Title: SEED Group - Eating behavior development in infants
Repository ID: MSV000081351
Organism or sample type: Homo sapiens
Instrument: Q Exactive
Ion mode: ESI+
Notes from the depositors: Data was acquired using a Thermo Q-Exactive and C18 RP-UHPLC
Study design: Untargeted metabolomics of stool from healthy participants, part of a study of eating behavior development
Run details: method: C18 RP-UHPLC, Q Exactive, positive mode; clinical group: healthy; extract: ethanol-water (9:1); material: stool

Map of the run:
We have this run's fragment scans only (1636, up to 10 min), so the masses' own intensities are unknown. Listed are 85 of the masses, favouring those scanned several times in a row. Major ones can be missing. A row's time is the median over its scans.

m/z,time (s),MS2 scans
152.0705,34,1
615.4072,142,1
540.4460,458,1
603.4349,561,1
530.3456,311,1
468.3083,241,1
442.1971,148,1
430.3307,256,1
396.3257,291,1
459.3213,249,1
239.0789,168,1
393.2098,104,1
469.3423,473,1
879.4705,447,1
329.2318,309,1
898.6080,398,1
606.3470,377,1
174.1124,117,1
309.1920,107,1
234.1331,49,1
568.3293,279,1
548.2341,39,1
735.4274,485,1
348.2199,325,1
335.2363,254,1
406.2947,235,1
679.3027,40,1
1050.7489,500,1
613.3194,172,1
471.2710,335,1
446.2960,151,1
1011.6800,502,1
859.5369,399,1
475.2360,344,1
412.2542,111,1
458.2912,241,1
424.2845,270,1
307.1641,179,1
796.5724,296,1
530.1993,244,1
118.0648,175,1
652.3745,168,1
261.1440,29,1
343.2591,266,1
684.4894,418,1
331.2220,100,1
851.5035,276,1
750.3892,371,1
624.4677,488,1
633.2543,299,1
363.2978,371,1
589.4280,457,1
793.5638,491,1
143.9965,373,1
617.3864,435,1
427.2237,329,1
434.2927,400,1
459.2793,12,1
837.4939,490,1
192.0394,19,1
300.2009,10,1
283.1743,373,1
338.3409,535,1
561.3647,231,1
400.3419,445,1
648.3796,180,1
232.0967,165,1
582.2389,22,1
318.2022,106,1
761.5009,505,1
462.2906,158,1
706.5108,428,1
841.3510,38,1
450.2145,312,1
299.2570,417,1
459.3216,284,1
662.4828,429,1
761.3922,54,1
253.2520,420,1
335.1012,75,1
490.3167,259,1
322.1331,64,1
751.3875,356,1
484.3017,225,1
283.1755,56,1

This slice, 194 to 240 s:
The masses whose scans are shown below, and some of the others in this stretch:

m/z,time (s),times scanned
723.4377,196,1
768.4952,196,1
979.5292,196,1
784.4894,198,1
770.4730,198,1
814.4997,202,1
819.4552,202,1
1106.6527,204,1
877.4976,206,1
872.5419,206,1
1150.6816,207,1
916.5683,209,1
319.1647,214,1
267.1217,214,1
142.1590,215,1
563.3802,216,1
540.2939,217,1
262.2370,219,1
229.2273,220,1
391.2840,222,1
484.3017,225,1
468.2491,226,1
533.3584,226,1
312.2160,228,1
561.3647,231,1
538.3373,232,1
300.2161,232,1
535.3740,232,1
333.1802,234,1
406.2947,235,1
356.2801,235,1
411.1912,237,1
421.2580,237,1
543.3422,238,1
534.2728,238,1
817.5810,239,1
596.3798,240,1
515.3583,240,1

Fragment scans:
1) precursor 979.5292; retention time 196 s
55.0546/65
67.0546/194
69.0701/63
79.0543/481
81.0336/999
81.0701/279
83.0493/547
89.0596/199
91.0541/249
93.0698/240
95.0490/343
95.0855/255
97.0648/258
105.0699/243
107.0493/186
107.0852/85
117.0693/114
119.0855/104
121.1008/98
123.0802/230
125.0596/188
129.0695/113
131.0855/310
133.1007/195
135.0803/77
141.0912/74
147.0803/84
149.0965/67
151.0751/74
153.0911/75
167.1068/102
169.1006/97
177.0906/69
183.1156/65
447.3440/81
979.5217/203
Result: Fragments with one fitting formula: 169.1006 C13H13+, 167.1068 C10H15O2+, 149.0965 C10H13O+, 141.0912 C8H13O2+, 135.0803 C9H11O+, 131.0855 C10H11+, 129.0695 C10H9+, 125.0596 C7H9O2+, 123.0802 C8H11O+, 121.1008 C9H13+, 119.0855 C9H11+, 117.0693 C9H9+, 107.0852 C8H11+, 107.0493 C7H7O+, 105.0699 C8H9+, 97.0648 C6H9O+, 95.0855 C7H11+, 95.0490 C6H7O+, 93.0698 C7H9+, 91.0541 C7H7+, 89.0596 C4H9O2+, 83.0493 C5H7O+, 81.0701 C6H9+, 81.0336 C5H5O+, 79.0543 C6H7+, 69.0701 C5H9+, 67.0546 C5H7+, 55.0546 C4H7+. Possible markers: 91.0541 (benzyl or tropylium), 89.0596 (polyethylene glycol unit).

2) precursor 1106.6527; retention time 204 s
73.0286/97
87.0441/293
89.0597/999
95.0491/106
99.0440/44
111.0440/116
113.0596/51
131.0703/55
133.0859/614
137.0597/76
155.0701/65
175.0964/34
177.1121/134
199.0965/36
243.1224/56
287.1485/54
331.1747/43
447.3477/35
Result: C48H100NO26+; most likely C24H48O13 as [2M+NH4]+. No structure assigned. This ion alone may not settle the call. (p = 0.77).
Peaks: 73.0286: C3H5O2+; 87.0441: C4H7O2+; 89.0597: C4H9O2+; 95.0491: C6H7O+; 99.0440: C5H7O2+; 111.0440: C6H7O2+; 113.0596: C6H9O2+; 131.0703: C6H11O3+; 137.0597: C8H9O2+; 155.0701: C8H11O3+; 177.1121: C8H17O4+; 243.1224: C12H19O5+; 287.1485: C14H23O6+; 331.1747: C16H27O7+

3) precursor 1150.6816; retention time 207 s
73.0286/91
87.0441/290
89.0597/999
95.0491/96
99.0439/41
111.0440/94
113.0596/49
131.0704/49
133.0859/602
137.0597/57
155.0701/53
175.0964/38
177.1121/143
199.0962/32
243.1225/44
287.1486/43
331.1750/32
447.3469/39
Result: Fragments with one fitting formula: 155.0701 C8H11O3+, 111.0440 C6H7O2+, 95.0491 C6H7O+, 89.0597 C4H9O2+, 87.0441 C4H7O2+, 73.0286 C3H5O2+. Possible markers: 89.0597 (polyethylene glycol unit).

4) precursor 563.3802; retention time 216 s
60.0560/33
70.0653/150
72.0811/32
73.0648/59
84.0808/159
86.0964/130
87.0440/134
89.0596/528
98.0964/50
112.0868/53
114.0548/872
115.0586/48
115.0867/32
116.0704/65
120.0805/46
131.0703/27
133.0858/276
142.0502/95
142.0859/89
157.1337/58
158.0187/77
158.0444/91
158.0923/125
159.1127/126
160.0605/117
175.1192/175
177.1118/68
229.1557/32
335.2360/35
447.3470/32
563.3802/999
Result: Tentative formulas, best first: C30H51N4O6+ 0.25. Fragments with one fitting formula: 160.0605 C6H10NO4+, 159.1127 C7H15N2O2+, 158.0923 C6H12N3O2+, 157.1337 C8H17N2O+, 142.0502 C6H8NO3+, 120.0805 C8H10N+, 116.0704 C5H10NO2+, 114.0548 C5H8NO2+, 112.0868 C5H10N3+, 98.0964 C6H12N+, 89.0596 C4H9O2+, 87.0440 C4H7O2+, 86.0964 C5H12N+, 84.0808 C5H10N+, 73.0648 C4H9O+, 70.0653 C4H8N+. Possible markers: 89.0596 (polyethylene glycol unit), 84.0808 (lysine or pipecolate immonium), 70.0653 (proline immonium).

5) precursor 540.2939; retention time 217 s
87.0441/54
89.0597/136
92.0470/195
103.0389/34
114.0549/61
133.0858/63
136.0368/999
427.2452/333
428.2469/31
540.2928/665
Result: Tentative formulas, best first: C24H47NO10P+ 0.18. Fragments with one fitting formula: 114.0549 C5H8NO2+, 89.0597 C4H9O2+, 87.0441 C4H7O2+.

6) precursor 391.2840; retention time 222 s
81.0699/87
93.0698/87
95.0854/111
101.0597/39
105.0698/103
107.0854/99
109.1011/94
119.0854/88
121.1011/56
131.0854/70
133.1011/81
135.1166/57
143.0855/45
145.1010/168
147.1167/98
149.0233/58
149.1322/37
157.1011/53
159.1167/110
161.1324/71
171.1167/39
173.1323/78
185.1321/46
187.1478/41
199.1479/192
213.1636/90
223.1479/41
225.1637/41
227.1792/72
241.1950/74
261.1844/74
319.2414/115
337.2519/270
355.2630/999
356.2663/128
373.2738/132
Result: C24H39O4+; most likely C24H38O4 as [M+H]+. No structure assigned. (p = 0.78).
Possible structures for C24H38O4 [M+H]+ (probability): 3alpha,12beta-Dihydroxy-5beta-chol-9(11)-en-24-oic Acid, CC(CCC(=O)O)C1CCC2C3CCC4CC(O)CCC4(C)C3=CC(O)C12C: 15%; 3beta-Hydroxy-11-oxo-5beta-cholan-24-oic Acid, CC(CCC(=O)O)C1CCC2C3CCC4CC(O)CCC4(C)C3C(=O)CC12C: 8%; 3alpha,7beta-Dihydroxy-5beta-chol-22-en-24-oic Acid, CC(C=CC(=O)O)C1CCC2C3C(O)CC4CC(O)CCC4(C)C3CCC12C: 6%; 7beta-Hydroxy-12-oxo-5beta-cholan-24-oic Acid, CC(CCC(=O)O)C1CCC2C3C(O)CC4CCCCC4(C)C3CC(=O)C12C: 5%; 3beta,6beta-Dihydroxychol-4-en-24-oic Acid, CC(CCC(=O)O)C1CCC2C3CC(O)C4=CC(O)CCC4(C)C3CCC12C: 4%; none of these: 62%
Peaks: 81.0699: C6H9+; 93.0698: C7H9+; 95.0854: C7H11+; 105.0698: C8H9+; 107.0854: C8H11+; 109.1011: C8H13+; 119.0854: C9H11+; 121.1011: C9H13+; 131.0854: C10H11+; 135.1166: C10H15+; 143.0855: C11H11+; 145.1010: C11H13+; 147.1167: C11H15+; 149.0233: C8H5O3+; 157.1011: C12H13+; 159.1167: C12H15+; 161.1324: C12H17+; 173.1323: C13H17+; 185.1321: C14H17+; 187.1478: C14H19+; 199.1479: C15H19+; 213.1636: C16H21+; 227.1792: C17H23+; 241.1950: C18H25+; 261.1844: C17H25O2+; 319.2414: C24H31+; 337.2519: C24H33O+; 355.2630: C24H35O2+; 373.2738: C24H37O3+

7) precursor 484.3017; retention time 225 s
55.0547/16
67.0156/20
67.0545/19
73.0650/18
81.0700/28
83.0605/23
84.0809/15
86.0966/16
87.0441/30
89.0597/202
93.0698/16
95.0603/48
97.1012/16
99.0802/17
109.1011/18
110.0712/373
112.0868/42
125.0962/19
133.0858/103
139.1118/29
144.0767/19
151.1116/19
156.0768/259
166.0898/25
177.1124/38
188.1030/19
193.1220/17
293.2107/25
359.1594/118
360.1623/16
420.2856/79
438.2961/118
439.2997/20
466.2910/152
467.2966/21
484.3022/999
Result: C24H42N3O7+; most likely C24H41N3O7 as [M+H]+. No structure assigned. This scan alone may not settle the call. (p = 0.73).
Peaks: 55.0547: C4H7+; 67.0545: C5H7+; 73.0650: C4H9O+; 81.0700: C6H9+; 83.0605: C4H7N2+; 84.0809: C5H10N+; 86.0966: C5H12N+; 87.0441: C4H7O2+; 93.0698: C7H9+; 95.0603: C5H7N2+; 97.1012: C7H13+; 99.0802: C6H11O+; 109.1011: C8H13+; 110.0712: C5H8N3+; 112.0868: C5H10N3+; 125.0962: C8H13O+; 139.1118: C9H15O+; 144.0767: C5H10N3O2+; 151.1116: C10H15O+; 156.0768: C6H10N3O2+; 188.1030: C7H14N3O3+; 193.1220: C12H17O2+; 293.2107: C18H29O3+; 420.2856: C23H38N3O4+; 438.2961: C23H40N3O5+; 466.2910: C24H40N3O6+; 484.3022: C24H42N3O7+ (precursor)

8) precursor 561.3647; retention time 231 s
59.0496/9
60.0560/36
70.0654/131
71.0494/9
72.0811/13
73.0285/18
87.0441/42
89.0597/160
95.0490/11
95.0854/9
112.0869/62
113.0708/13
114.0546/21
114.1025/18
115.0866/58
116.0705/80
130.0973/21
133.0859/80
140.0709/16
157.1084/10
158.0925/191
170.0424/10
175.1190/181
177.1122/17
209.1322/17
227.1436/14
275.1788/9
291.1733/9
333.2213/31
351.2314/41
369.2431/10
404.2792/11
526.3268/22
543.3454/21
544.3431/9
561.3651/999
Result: C30H49N4O6+; most likely C30H48N4O6 as [M+H]+. No structure assigned. (p = 0.84).
Possible structures for C30H48N4O6 [M+H]+ (probability): CC(CCC(=O)NC(CCCNC(=N)N)C(=O)O)C1CCC2C3C(=O)CC4CC(=O)CCC4(C)C3CC(O)C12C (in silico): 18%; none of these: 82%
Peaks: 59.0496: C3H7O+; 70.0654: C4H8N+; 71.0494: C4H7O+; 72.0811: C4H10N+; 73.0285: C3H5O2+; 87.0441: C4H7O2+; 95.0490: C6H7O+; 95.0854: C7H11+; 112.0869: C5H10N3+; 113.0708: C5H9N2O+; 114.0546: C5H8NO2+; 114.1025: C5H12N3+; 115.0866: C5H11N2O+; 116.0705: C5H10NO2+; 130.0973: C5H12N3O+; 140.0709: C7H10NO2+; 157.1084: C6H13N4O+; 158.0925: C6H12N3O2+; 175.1190: C6H15N4O2+; 209.1322: C16H17+; 227.1436: C16H19O+; 275.1788: C21H23+; 291.1733: C21H23O+; 351.2314: C24H31O2+; 369.2431: C24H33O3+; 404.2792: C24H38NO4+; 526.3268: C30H44N3O5+; 561.3651: C30H49N4O6+ (precursor)

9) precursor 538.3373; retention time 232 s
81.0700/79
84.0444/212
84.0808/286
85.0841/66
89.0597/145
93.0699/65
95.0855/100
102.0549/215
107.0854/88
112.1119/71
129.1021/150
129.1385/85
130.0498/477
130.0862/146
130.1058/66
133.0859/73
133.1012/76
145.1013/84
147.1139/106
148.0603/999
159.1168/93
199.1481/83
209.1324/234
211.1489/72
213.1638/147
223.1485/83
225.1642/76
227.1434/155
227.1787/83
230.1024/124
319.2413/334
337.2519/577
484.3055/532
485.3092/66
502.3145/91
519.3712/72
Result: Glu-CA, CC(CCC(=O)NC(CCC(=O)O)C(=O)O)C1CCC2C3C(O)CC4CC(O)CCC4(C)C3CC(O)C12C or a close isomer (C29H47NO8, [M+H]+). (p = 0.93). Likely class: Steroids and steroid derivatives.
Possible structures for C29H47NO8 [M+H]+ (probability): Glu-CA, CC(CCC(=O)NC(CCC(=O)O)C(=O)O)C1CCC2C3C(O)CC4CC(O)CCC4(C)C3CC(O)C12C: 36%; none of these: 64%
Peaks: 81.0700: C6H9+; 84.0444: C4H6NO+; 84.0808: C5H10N+; 93.0699: C7H9+; 95.0855: C7H11+; 102.0549: C4H8NO2+; 107.0854: C8H11+; 112.1119: C7H14N+; 130.0498: C5H8NO3+; 130.0862: C6H12NO2+; 145.1013: C11H13+; 148.0603: C5H10NO4+; 159.1168: C12H15+; 199.1481: C15H19+; 209.1324: C16H17+; 211.1489: C16H19+; 213.1638: C16H21+; 223.1485: C17H19+; 225.1642: C17H21+; 227.1434: C16H19O+; 227.1787: C17H23+; 230.1024: C10H16NO5+; 484.3055: C29H42NO5+; 502.3145: C29H44NO6+

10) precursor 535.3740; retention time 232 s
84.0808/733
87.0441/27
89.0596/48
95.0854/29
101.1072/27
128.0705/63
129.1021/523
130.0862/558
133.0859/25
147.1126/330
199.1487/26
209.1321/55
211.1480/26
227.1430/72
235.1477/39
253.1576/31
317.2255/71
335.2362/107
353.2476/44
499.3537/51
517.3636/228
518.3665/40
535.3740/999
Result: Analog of Lys-bMCA (CC(CCC(=O)NC(CCCCN)C(=O)O)C1CCC2C3C(O)C(O)C4CC(O)CCC4(C)C3CCC12C); mass difference -2.0157, -H2. Ion C30H51N2O6+, neutral C30H50N2O6. Probably two fewer hydrogens (one more ring or double bond); the site is not known. Treat the relationship as a lead only.
Peaks: 84.0808: C5H10N+; 95.0854: C7H11+; 101.1072: C5H13N2+; 128.0705: C6H10NO2+; 129.1021: C6H13N2O+; 130.0862: C6H12NO2+; 147.1126: C6H15N2O2+; 199.1487: C15H19+; 209.1321: C16H17+; 211.1480: C16H19+; 227.1430: C16H19O+; 499.3537: C30H47N2O4+; 517.3636: C30H49N2O5+; 535.3740: C30H51N2O6+ (precursor)

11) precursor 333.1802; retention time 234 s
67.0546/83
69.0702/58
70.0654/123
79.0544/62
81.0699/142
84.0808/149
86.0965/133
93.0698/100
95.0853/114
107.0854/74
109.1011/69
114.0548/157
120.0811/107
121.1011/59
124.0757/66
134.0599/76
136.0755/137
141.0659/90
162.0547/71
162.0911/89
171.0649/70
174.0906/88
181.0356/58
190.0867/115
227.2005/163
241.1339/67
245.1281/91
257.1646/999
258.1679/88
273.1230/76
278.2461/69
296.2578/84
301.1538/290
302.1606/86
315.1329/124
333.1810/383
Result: C18H25N2O4+; most likely C18H24N2O4 as [M+H]+. No structure assigned. This scan alone may not settle the call. (p = 0.91).
Peaks: 67.0546: C5H7+; 69.0702: C5H9+; 70.0654: C4H8N+; 79.0544: C6H7+; 81.0699: C6H9+; 84.0808: C5H10N+; 86.0965: C5H12N+; 93.0698: C7H9+; 95.0853: C7H11+; 107.0854: C8H11+; 109.1011: C8H13+; 114.0548: C5H8NO2+; 120.0811: C8H10N+; 121.1011: C9H13+; 124.0757: C7H10NO+; 134.0599: C8H8NO+; 136.0755: C8H10NO+; 141.0659: C6H9N2O2+; 162.0547: C9H8NO2+; 162.0911: C10H12NO+; 171.0649: C8H11O4+; 174.0906: C11H12NO+; 190.0867: C11H12NO2+; 241.1339: C15H17N2O+; 245.1281: C14H17N2O2+; 257.1646: C16H21N2O+; 273.1230: C15H17N2O3+; 301.1538: C17H21N2O3+; 333.1810: C18H25N2O4+ (precursor)

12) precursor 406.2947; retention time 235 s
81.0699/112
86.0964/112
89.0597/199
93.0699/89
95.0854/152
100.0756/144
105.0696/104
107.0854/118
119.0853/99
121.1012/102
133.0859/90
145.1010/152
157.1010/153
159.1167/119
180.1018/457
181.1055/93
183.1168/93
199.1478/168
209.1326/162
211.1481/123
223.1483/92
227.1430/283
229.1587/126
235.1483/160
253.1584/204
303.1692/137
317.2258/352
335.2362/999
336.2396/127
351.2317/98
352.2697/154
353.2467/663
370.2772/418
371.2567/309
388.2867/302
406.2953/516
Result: C24H40NO4+; most likely C24H39NO4 as [M+H]+. No structure assigned. (p = 0.83). Likely class: Steroids and steroid derivatives.
Possible structures for C24H39NO4 [M+H]+ (probability): CC(CCC(N)=O)C1CCC2C3C(=O)CC4CC(O)CCC4(C)C3CC(O)C12C (in silico): 15%; none of these: 85%
Peaks: 81.0699: C6H9+; 86.0964: C5H12N+; 93.0699: C7H9+; 95.0854: C7H11+; 100.0756: C5H10NO+; 105.0696: C8H9+; 107.0854: C8H11+; 119.0853: C9H11+; 121.1012: C9H13+; 145.1010: C11H13+; 157.1010: C12H13+; 159.1167: C12H15+; 180.1018: C10H14NO2+; 183.1168: C14H15+; 199.1478: C15H19+; 209.1326: C16H17+; 211.1481: C16H19+; 223.1483: C17H19+; 229.1587: C16H21O+; 317.2258: C24H29+; 335.2362: C24H31O+; 353.2467: C24H33O2+; 371.2567: C24H35O3+; 406.2953: C24H40NO4+ (precursor)

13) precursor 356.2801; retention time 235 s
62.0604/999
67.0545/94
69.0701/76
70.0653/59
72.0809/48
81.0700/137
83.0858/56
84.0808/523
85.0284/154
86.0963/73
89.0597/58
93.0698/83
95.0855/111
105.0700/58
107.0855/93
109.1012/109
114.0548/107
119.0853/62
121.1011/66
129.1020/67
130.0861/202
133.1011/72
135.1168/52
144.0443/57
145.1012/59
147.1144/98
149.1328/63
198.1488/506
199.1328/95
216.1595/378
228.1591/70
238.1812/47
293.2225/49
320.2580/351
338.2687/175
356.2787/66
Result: Composition C20H38NO4+; not identified further. (p = 1.00). Likely class: Organonitrogen compounds.
Peaks: 62.0604: C2H8NO+; 67.0545: C5H7+; 69.0701: C5H9+; 70.0653: C4H8N+; 72.0809: C4H10N+; 81.0700: C6H9+; 83.0858: C6H11+; 84.0808: C5H10N+; 85.0284: C4H5O2+; 86.0963: C5H12N+; 93.0698: C7H9+; 95.0855: C7H11+; 105.0700: C8H9+; 107.0855: C8H11+; 109.1012: C8H13+; 114.0548: C5H8NO2+; 119.0853: C9H11+; 121.1011: C9H13+; 130.0861: C6H12NO2+; 135.1168: C10H15+; 145.1012: C11H13+; 149.1328: C11H17+; 198.1488: C11H20NO2+; 199.1328: C11H19O3+; 216.1595: C11H22NO3+; 228.1591: C12H22NO3+; 320.2580: C20H34NO2+; 338.2687: C20H36NO3+; 356.2787: C20H38NO4+ (precursor)

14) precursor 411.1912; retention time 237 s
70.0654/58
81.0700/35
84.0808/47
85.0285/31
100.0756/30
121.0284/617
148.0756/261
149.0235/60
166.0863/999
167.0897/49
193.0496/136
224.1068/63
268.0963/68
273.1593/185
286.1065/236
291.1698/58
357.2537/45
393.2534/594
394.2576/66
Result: C23H27N2O5+; most likely C23H26N2O5 as [M+H]+. No structure assigned. (p = 0.78).
Peaks: 70.0654: C4H8N+; 84.0808: C5H10N+; 121.0284: C7H5O2+; 148.0756: C9H10NO+; 149.0235: C8H5O3+; 166.0863: C9H12NO2+; 193.0496: C10H9O4+; 224.1068: C15H14NO+; 268.0963: C16H14NO3+; 273.1593: C16H21N2O2+; 286.1065: C16H16NO4+; 291.1698: C16H23N2O3+

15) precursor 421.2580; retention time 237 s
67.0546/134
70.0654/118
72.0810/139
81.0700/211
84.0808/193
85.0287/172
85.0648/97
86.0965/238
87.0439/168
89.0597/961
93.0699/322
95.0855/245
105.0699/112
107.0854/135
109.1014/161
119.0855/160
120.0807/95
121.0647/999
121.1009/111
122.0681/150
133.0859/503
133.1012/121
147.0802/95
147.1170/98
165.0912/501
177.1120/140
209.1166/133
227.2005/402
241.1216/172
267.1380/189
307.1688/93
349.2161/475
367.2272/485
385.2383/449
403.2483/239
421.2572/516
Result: The ion is best explained as C24H37O6+.
Peaks: 67.0546: C5H7+; 81.0700: C6H9+; 85.0287: C4H5O2+; 85.0648: C5H9O+; 87.0439: C4H7O2+; 93.0699: C7H9+; 95.0855: C7H11+; 105.0699: C8H9+; 107.0854: C8H11+; 109.1014: C8H13+; 119.0855: C9H11+; 121.0647: C8H9O+; 121.1009: C9H13+; 147.0802: C10H11O+; 147.1170: C11H15+; 165.0912: C10H13O2+; 209.1166: C12H17O3+; 227.2005: C14H27O2+; 307.1688: C21H23O2+; 349.2161: C24H29O2+; 367.2272: C24H31O3+; 385.2383: C24H33O4+; 403.2483: C24H35O5+; 421.2572: C24H37O6+ (precursor)

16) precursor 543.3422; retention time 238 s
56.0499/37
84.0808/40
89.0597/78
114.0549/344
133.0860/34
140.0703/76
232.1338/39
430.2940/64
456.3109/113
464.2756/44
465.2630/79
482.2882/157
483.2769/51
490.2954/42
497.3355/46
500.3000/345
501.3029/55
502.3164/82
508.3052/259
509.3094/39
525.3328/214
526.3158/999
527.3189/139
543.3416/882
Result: Composition C31H47N2O6+; not identified further. (p = 0.92).
Peaks: 84.0808: C5H10N+; 114.0549: C5H8NO2+; 140.0703: C7H10NO2+; 430.2940: C26H40NO4+; 456.3109: C28H42NO4+; 465.2630: C29H37O5+; 482.2882: C29H40NO5+; 490.2954: C31H40NO4+; 497.3355: C30H45N2O4+; 500.3000: C29H42NO6+; 502.3164: C29H44NO6+; 508.3052: C31H42NO5+; 525.3328: C31H45N2O5+; 526.3158: C31H44NO6+; 543.3416: C31H47N2O6+ (precursor)

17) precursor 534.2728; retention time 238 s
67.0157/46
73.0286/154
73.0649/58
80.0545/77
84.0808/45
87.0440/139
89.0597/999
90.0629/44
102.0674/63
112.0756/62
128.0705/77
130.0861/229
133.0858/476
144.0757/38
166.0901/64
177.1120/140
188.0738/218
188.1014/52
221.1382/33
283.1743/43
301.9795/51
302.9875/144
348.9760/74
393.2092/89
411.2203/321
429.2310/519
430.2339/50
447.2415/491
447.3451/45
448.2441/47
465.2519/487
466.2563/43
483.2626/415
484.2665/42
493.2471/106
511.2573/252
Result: Ion formula probably C25H44NO9S+. (p = 0.53).
Peaks: 73.0286: C3H5O2+; 73.0649: C4H9O+; 84.0808: C5H10N+; 87.0440: C4H7O2+; 89.0597: C4H9O2+; 112.0756: C6H10NO+; 128.0705: C6H10NO2+; 130.0861: C6H12NO2+; 166.0901: C6H16NO2S+; 177.1120: C8H17O4+; 188.0738: C8H14NO2S+; 283.1743: C12H27O7+; 393.2092: C22H33O4S+; 411.2203: C22H35O5S+; 429.2310: C22H37O6S+; 447.2415: C22H39O7S+; 465.2519: C22H41O8S+; 493.2471: C23H41O9S+

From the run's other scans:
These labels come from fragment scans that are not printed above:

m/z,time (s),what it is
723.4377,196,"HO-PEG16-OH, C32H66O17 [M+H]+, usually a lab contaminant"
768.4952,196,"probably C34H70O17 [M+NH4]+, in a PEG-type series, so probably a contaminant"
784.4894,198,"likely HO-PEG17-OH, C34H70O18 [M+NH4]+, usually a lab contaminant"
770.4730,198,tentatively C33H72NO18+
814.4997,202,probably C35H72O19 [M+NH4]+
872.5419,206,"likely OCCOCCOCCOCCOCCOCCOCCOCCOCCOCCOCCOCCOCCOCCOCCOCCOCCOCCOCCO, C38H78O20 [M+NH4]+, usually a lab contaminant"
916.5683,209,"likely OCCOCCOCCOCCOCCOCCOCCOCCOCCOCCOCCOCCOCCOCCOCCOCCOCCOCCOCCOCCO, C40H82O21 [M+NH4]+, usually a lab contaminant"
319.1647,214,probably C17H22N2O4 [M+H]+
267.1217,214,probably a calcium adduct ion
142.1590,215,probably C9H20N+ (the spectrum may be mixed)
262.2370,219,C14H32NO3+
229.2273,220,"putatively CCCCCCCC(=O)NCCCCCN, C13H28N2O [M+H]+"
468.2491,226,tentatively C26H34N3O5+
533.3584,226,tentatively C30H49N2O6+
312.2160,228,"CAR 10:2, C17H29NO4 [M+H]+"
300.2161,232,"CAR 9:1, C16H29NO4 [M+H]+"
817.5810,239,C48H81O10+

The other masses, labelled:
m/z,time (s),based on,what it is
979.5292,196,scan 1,unknown
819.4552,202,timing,probably [M+Na]+ of the molecule that gives 814.4997 (C35H72O19)
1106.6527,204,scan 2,probably C24H48O13 [2M+NH4]+
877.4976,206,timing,"probably [M+Na]+ of the molecule that gives 872.5419 (C38H78O20), usually a lab contaminant"
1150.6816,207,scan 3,unknown
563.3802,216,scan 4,unknown
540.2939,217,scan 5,unknown
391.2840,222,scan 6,probably C24H38O4 [M+H]+
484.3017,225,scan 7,probably C24H41N3O7 [M+H]+
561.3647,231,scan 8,probably C30H48N4O6 [M+H]+
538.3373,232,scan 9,"Glu-CA or an isomer, C29H47NO8 [M+H]+"
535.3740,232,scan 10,C30H51N2O6+
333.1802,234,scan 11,probably C18H24N2O4 [M+H]+
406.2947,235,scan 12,probably C24H39NO4 [M+H]+
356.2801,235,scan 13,C20H38NO4+
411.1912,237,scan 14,probably C23H26N2O5 [M+H]+
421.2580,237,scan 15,C24H37O6+
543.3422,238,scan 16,C31H47N2O6+
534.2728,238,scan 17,tentatively C25H44NO9S+
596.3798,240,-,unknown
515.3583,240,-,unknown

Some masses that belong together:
- At 202 s, 2 masses probably come from one molecule, C35H72O19: 814.4997 [M+NH4]+ and 819.4552 [M+Na]+.
- At 206 s, 2 masses probably come from one molecule, likely OCCOCCOCCOCCOCCOCCOCCOCCOCCOCCOCCOCCOCCOCCOCCOCCOCCOCCOCCO (C38H78O20), usually a lab contaminant: 872.5419 [M+NH4]+ and 877.4976 [M+Na]+.